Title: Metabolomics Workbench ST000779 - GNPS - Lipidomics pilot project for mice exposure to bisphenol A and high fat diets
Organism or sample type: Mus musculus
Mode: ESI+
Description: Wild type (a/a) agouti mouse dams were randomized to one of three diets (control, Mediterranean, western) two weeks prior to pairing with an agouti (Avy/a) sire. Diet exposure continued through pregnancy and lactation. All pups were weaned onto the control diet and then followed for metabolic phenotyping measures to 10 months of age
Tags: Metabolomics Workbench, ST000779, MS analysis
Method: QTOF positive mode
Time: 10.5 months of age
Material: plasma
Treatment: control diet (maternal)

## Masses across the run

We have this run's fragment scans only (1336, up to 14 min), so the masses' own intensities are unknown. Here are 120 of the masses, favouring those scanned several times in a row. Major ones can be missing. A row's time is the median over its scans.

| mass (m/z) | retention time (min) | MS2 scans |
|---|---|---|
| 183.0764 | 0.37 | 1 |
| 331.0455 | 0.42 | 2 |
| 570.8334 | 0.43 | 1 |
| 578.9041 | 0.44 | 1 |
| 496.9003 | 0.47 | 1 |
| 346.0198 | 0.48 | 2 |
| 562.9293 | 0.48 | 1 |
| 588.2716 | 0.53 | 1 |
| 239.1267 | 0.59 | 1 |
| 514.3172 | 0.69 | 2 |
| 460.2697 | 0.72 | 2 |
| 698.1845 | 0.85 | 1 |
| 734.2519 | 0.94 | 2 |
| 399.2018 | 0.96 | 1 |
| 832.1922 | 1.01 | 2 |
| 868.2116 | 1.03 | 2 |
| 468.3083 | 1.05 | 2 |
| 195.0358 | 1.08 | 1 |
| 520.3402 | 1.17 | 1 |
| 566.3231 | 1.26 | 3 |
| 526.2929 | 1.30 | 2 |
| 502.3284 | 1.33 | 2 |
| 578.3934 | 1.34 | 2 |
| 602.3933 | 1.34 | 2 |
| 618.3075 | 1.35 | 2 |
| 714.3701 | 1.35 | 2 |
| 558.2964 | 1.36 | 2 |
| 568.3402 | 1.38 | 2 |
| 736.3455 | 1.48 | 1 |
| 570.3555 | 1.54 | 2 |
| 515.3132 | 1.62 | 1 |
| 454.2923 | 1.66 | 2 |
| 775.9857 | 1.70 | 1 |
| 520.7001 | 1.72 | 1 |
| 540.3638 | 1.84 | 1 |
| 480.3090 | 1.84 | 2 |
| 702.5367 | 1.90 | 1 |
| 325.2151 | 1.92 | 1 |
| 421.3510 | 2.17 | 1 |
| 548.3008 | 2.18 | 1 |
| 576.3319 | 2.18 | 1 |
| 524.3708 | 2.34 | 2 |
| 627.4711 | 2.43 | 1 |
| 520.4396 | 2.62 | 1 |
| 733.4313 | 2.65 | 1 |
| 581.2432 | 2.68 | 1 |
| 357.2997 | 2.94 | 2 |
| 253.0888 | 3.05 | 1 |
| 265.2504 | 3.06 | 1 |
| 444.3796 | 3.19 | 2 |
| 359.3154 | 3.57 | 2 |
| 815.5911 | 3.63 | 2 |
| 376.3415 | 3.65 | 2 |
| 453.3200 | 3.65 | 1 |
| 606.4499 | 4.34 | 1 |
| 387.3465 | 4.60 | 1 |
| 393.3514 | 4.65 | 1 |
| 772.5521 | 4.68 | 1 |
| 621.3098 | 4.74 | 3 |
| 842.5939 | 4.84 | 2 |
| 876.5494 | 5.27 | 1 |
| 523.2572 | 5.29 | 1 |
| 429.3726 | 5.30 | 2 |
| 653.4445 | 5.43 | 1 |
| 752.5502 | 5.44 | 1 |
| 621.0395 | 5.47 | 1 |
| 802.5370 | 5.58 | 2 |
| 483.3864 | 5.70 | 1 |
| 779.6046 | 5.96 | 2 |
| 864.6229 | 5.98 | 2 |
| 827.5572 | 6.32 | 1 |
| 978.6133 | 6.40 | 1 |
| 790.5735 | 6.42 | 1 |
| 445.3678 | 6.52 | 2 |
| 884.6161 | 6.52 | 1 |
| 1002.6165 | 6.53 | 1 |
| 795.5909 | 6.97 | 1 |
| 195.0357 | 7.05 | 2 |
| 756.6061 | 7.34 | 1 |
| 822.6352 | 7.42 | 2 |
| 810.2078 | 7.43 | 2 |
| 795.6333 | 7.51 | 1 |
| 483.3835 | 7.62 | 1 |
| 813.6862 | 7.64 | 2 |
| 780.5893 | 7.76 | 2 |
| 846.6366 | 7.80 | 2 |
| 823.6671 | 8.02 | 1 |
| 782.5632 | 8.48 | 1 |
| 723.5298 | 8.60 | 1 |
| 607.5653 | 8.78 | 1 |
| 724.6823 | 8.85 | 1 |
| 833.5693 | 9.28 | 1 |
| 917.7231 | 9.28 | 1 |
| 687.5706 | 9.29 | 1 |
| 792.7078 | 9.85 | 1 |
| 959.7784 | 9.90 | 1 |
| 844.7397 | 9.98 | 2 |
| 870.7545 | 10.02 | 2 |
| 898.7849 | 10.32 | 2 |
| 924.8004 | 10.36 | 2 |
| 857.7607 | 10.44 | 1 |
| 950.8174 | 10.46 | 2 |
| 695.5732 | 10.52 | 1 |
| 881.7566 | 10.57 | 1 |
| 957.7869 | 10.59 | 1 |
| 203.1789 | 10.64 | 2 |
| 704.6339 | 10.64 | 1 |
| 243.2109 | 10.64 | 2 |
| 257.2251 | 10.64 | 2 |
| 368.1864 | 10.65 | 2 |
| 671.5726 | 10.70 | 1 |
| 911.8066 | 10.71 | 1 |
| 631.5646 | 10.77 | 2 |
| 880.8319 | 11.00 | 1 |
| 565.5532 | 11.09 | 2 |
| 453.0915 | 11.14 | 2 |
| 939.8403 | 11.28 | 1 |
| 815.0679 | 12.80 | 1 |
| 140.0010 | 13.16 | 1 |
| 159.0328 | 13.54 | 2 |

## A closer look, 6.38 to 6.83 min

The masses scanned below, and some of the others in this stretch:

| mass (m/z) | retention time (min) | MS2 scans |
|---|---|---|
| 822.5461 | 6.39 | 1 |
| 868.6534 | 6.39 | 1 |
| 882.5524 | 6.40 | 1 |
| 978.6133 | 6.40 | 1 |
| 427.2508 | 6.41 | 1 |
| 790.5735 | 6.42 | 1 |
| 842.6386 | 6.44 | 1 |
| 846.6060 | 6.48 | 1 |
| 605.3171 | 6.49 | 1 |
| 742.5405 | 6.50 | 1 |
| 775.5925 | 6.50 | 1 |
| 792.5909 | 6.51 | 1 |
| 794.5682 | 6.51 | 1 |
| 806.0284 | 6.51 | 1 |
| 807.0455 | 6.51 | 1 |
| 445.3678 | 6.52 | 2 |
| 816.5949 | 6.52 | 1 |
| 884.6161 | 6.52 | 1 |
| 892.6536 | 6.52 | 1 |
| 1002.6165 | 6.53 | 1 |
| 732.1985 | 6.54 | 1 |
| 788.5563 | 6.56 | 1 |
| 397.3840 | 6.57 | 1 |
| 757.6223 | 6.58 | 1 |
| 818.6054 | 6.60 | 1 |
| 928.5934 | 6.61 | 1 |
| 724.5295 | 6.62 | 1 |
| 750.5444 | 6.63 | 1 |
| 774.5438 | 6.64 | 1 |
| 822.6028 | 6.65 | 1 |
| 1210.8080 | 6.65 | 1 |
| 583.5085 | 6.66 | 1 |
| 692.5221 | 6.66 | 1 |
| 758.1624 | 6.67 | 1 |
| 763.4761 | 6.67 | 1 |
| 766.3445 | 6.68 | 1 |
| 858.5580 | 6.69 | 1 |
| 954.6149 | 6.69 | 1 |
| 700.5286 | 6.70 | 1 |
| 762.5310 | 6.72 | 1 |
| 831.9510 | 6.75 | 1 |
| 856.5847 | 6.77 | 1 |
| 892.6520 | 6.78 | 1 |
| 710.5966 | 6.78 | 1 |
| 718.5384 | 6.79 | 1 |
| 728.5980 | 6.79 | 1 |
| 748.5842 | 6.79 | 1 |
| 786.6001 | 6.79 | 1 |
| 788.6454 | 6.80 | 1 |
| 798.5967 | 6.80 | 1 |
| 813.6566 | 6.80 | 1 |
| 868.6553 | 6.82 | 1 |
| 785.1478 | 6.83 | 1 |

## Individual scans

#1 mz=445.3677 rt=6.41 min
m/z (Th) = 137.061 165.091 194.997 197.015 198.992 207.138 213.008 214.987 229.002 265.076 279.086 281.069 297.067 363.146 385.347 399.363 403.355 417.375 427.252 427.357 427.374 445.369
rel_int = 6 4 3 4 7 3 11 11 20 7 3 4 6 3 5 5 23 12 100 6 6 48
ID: Precursor loses CO to 417.375. Small ions: 137.061 C8H9O2+.

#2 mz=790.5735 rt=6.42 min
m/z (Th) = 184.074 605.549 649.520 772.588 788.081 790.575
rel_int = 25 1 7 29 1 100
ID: Lipid: PC O-38:7 (C46H80NO7P, [M+H]+).
Assigned peaks:
  790.575: precursor
  184.074: C5H15NO4P+

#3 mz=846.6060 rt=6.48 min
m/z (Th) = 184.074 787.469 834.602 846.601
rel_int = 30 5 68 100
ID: Tentative composition C49H85NO8P+.
Assigned peaks:
  846.601: precursor
  184.074: C5H15NO4P+

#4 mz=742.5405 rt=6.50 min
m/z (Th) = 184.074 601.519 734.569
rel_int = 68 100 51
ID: Tentative composition C41H77NO8P+. Class: Glycerophospholipids.
Assigned peaks:
  601.519: C39H69O4+
  184.074: C5H15NO4P+

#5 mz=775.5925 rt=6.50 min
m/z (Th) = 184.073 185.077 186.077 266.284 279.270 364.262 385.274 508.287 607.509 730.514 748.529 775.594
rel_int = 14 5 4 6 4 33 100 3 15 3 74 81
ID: Tentatively the lipid PC 34:2 (C42H80NO8P, [M+NH4]+).
Assigned peaks:
  775.594: precursor
  364.262: C18H39NO4P+
  266.284: C18H36N+
  184.073: C5H15NO4P+

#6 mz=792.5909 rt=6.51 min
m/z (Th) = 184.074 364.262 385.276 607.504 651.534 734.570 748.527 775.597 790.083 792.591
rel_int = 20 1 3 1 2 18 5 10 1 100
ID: ether phosphatidylcholine; PC O-38:6; C46H82NO7P; [M+H]+.
Assigned peaks:
  792.591: precursor
  748.527: C43H75NO7P+ (loss of C3H8)
  385.276: C25H37O3+
  184.074: C5H15NO4P+

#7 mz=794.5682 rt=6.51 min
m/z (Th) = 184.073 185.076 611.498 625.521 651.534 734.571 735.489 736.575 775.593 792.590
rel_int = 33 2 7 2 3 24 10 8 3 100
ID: Tentative composition C43H82NNaO8P+. Another ion of the same compound would help confirm this.

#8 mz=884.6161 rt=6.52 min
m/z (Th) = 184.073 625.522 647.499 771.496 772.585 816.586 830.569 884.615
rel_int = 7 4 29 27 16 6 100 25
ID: Tentative composition C52H87NO8P+. A better scan would help confirm this.
Assigned peaks:
  884.615: precursor
  830.569: C48H81NO8P+ (loss of C4H6)
  771.496: C45H72O8P+
  184.073: C5H15NO4P+

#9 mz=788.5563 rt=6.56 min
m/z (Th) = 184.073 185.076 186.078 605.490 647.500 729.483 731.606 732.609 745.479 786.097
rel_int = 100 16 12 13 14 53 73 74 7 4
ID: Tentative composition C44H80NNaO7P+. Another ion of the same compound would help confirm this.
Assigned peaks:
  729.483: C41H71NaO7P+ (loss of C3H9N)

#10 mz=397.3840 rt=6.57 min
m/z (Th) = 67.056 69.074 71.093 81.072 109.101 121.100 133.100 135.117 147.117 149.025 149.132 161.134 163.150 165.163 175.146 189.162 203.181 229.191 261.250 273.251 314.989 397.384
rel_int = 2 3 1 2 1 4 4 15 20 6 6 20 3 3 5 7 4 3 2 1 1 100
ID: Ion formula C29H49+; adduct and structure open.

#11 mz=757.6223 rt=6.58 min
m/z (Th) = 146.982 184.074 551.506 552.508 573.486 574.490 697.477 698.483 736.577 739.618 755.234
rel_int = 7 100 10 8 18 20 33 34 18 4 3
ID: Lipid SM 38:2;O2 (C43H85N2O6P, [M+H]+); chains and positions are not fixed.

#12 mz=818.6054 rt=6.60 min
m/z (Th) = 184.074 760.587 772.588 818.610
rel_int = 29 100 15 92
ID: Tentative composition C48H85NO7P+. A better scan would help confirm this.

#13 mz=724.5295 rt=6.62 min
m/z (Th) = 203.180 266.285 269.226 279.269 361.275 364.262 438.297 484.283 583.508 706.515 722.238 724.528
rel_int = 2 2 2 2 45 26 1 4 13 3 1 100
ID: Ion formula C41H75NO7P+; adduct and structure open.
Assigned peaks:
  724.528: precursor
  583.508: C39H67O3+
  484.283: C25H43NO6P+
  364.262: C18H39NO4P+
  361.275: C23H37O3+
  279.269: C19H35O+
  266.285: C18H36N+
  203.180: C15H23+

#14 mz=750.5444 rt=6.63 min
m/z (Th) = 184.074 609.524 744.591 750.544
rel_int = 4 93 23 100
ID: Tentative composition C43H77NO7P+.

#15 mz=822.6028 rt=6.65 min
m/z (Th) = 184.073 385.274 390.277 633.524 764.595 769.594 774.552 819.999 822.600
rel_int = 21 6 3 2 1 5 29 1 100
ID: Tentative composition C47H85NO8P+.

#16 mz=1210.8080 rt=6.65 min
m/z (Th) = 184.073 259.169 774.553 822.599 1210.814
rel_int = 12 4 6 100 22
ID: Tentative composition C61H109N11NaO12+. A better scan would help confirm this.
Candidates for C61H109N11O12 [M+Na]+, with the chance of each:
  Cyclosporin B, CC=CCC(C)C(O)C1C(=O)NC(C)C(=O)N(C)CC(=O)N(C)C(CC(C)C)C(=O)NC(C(C)C)C(=O)N(C)C(CC(C)C)C(=O)NC(C)C(=O)NC(C)C(=O)N(C)C(CC(C)C)C(=O)N(C)C(CC(C)C)C(=O)N(C)C(C(C)C)C(=O)N1C 0.08
  Cyclosporin E, CC=CCC(C)C(O)C1C(=O)NC(CC)C(=O)N(C)CC(=O)N(C)C(CC(C)C)C(=O)NC(C(C)C)C(=O)N(C)C(CC(C)C)C(=O)NC(C)C(=O)NC(C)C(=O)N(C)C(CC(C)C)C(=O)N(C)C(CC(C)C)C(=O)NC(C(C)C)C(=O)N1C 0.05
  cyclosporin A metabolite M21, CC=CCC(C)C(O)C1C(=O)NC(CC)C(=O)N(C)CC(=O)NC(CC(C)C)C(=O)NC(C(C)C)C(=O)N(C)C(CC(C)C)C(=O)NC(C)C(=O)NC(C)C(=O)N(C)C(CC(C)C)C(=O)N(C)C(CC(C)C)C(=O)N(C)C(C(C)C)C(=O)N1C 0.03
  not listed 0.84

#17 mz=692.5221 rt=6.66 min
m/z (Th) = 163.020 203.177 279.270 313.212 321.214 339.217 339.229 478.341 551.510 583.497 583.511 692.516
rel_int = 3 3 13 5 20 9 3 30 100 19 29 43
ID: PE 32:0, C37H74NO8P, [M+H]+; phosphatidylethanolamine by its class-specific fragments. Only the total of carbons and double bonds is known.
Assigned peaks:
  339.217: C19H31O5+
  279.270: C19H35O+

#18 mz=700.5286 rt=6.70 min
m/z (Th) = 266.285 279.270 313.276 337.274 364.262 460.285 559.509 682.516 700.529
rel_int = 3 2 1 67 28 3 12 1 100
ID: Tentatively the lipid PE O-34:3 (C39H74NO7P, [M+H]+).
Assigned peaks:
  700.529: precursor
  559.509: C37H67O3+
  364.262: C18H39NO4P+
  337.274: C21H37O3+
  266.285: C18H36N+

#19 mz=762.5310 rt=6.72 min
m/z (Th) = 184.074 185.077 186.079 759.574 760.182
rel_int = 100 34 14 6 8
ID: C40H77NO10P+; most likely C40H76NO10P as [M+H]+. No structure assigned.
Assigned peaks:
  184.074: C5H15NO4P+

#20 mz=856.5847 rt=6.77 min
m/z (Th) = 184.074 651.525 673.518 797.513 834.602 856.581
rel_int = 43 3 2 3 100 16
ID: Tentative composition C48H84NNaO8P+. A better scan would help confirm this. Some main peaks are unassigned, so the spectrum may be mixed.

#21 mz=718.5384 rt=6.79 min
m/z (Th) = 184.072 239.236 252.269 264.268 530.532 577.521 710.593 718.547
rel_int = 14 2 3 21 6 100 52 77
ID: Formula only (level 4): ion C39H77NO8P+; adduct uncertain.
Assigned peaks:
  718.547: precursor
  577.521: C37H69O4+
  530.532: C36H68NO+

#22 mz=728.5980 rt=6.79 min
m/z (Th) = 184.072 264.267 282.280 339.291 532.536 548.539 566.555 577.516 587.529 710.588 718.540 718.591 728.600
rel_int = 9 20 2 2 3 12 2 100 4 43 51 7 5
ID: Precursor loses H2O to 710.588, C6H12O6 to 548.539.

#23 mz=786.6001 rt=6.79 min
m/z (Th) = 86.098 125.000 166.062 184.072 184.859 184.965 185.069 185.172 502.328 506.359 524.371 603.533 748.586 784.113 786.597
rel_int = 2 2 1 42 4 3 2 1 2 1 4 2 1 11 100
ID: Fragments are those of a phosphatidylcholine. Mass fits PC 36:2, C44H84NO8P, as [M+H]+.
Assigned peaks:
  786.597: precursor
  524.371: C26H55NO7P+
  125.000: C2H6O4P+

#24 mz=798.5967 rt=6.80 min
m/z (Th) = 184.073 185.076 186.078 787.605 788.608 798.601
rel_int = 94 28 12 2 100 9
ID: Ion formula C45H85NO8P+; adduct and structure open. Some main peaks are unassigned, so the spectrum may be mixed.

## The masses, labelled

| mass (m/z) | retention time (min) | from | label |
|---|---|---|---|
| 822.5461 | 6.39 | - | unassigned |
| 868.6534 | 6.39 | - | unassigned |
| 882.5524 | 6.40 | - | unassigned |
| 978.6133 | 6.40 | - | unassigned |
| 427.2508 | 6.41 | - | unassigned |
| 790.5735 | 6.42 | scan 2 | PC O-38:7, C46H80NO7P [M+H]+ |
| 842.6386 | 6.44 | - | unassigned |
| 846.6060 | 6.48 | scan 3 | tentatively C49H85NO8P+ |
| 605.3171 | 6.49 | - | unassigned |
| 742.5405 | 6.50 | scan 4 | tentatively C41H77NO8P+ |
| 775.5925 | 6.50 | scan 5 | tentatively PC 34:2, C42H80NO8P [M+NH4]+ |
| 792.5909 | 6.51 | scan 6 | PC O-38:6, C46H82NO7P [M+H]+ |
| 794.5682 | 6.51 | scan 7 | tentatively C43H82NNaO8P+ |
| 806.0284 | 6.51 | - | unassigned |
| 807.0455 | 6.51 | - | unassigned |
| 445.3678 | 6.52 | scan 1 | unassigned |
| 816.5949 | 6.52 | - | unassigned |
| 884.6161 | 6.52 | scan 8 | tentatively C52H87NO8P+ |
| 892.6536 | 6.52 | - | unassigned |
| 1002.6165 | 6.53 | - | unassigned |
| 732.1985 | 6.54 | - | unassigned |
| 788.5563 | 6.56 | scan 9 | tentatively C44H80NNaO7P+ |
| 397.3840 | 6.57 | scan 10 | probably C29H49+ |
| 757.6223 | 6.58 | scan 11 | likely SM 38:2;O2, C43H85N2O6P [M+H]+ |
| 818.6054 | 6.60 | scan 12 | tentatively C48H85NO7P+ |
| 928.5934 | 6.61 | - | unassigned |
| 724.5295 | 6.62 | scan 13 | C41H75NO7P+ |
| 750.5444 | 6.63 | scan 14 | tentatively C43H77NO7P+ |
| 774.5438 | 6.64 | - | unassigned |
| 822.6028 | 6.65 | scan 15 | tentatively C47H85NO8P+ |
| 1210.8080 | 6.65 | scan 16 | tentatively C61H109N11NaO12+ |
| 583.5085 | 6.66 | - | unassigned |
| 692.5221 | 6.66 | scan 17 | PE 32:0, C37H74NO8P [M+H]+ |
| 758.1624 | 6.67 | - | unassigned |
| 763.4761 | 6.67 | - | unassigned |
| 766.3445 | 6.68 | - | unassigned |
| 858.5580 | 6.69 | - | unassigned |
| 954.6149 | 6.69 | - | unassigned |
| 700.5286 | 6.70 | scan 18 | tentatively PE O-34:3, C39H74NO7P [M+H]+ |
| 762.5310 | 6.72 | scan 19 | probably C40H76NO10P [M+H]+ |
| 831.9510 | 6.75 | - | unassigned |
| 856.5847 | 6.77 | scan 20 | tentatively C48H84NNaO8P+ (the spectrum may be mixed) |
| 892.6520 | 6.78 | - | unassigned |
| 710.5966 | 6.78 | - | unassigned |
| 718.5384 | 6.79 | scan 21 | C39H77NO8P+ |
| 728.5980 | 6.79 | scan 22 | unassigned |
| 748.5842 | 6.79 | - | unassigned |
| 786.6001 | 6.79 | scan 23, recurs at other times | PC 36:2, C44H84NO8P [M+H]+ (perhaps background, or a peak's tail) |
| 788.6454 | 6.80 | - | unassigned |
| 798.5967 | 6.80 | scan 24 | probably C45H85NO8P+ (the spectrum may be mixed) |
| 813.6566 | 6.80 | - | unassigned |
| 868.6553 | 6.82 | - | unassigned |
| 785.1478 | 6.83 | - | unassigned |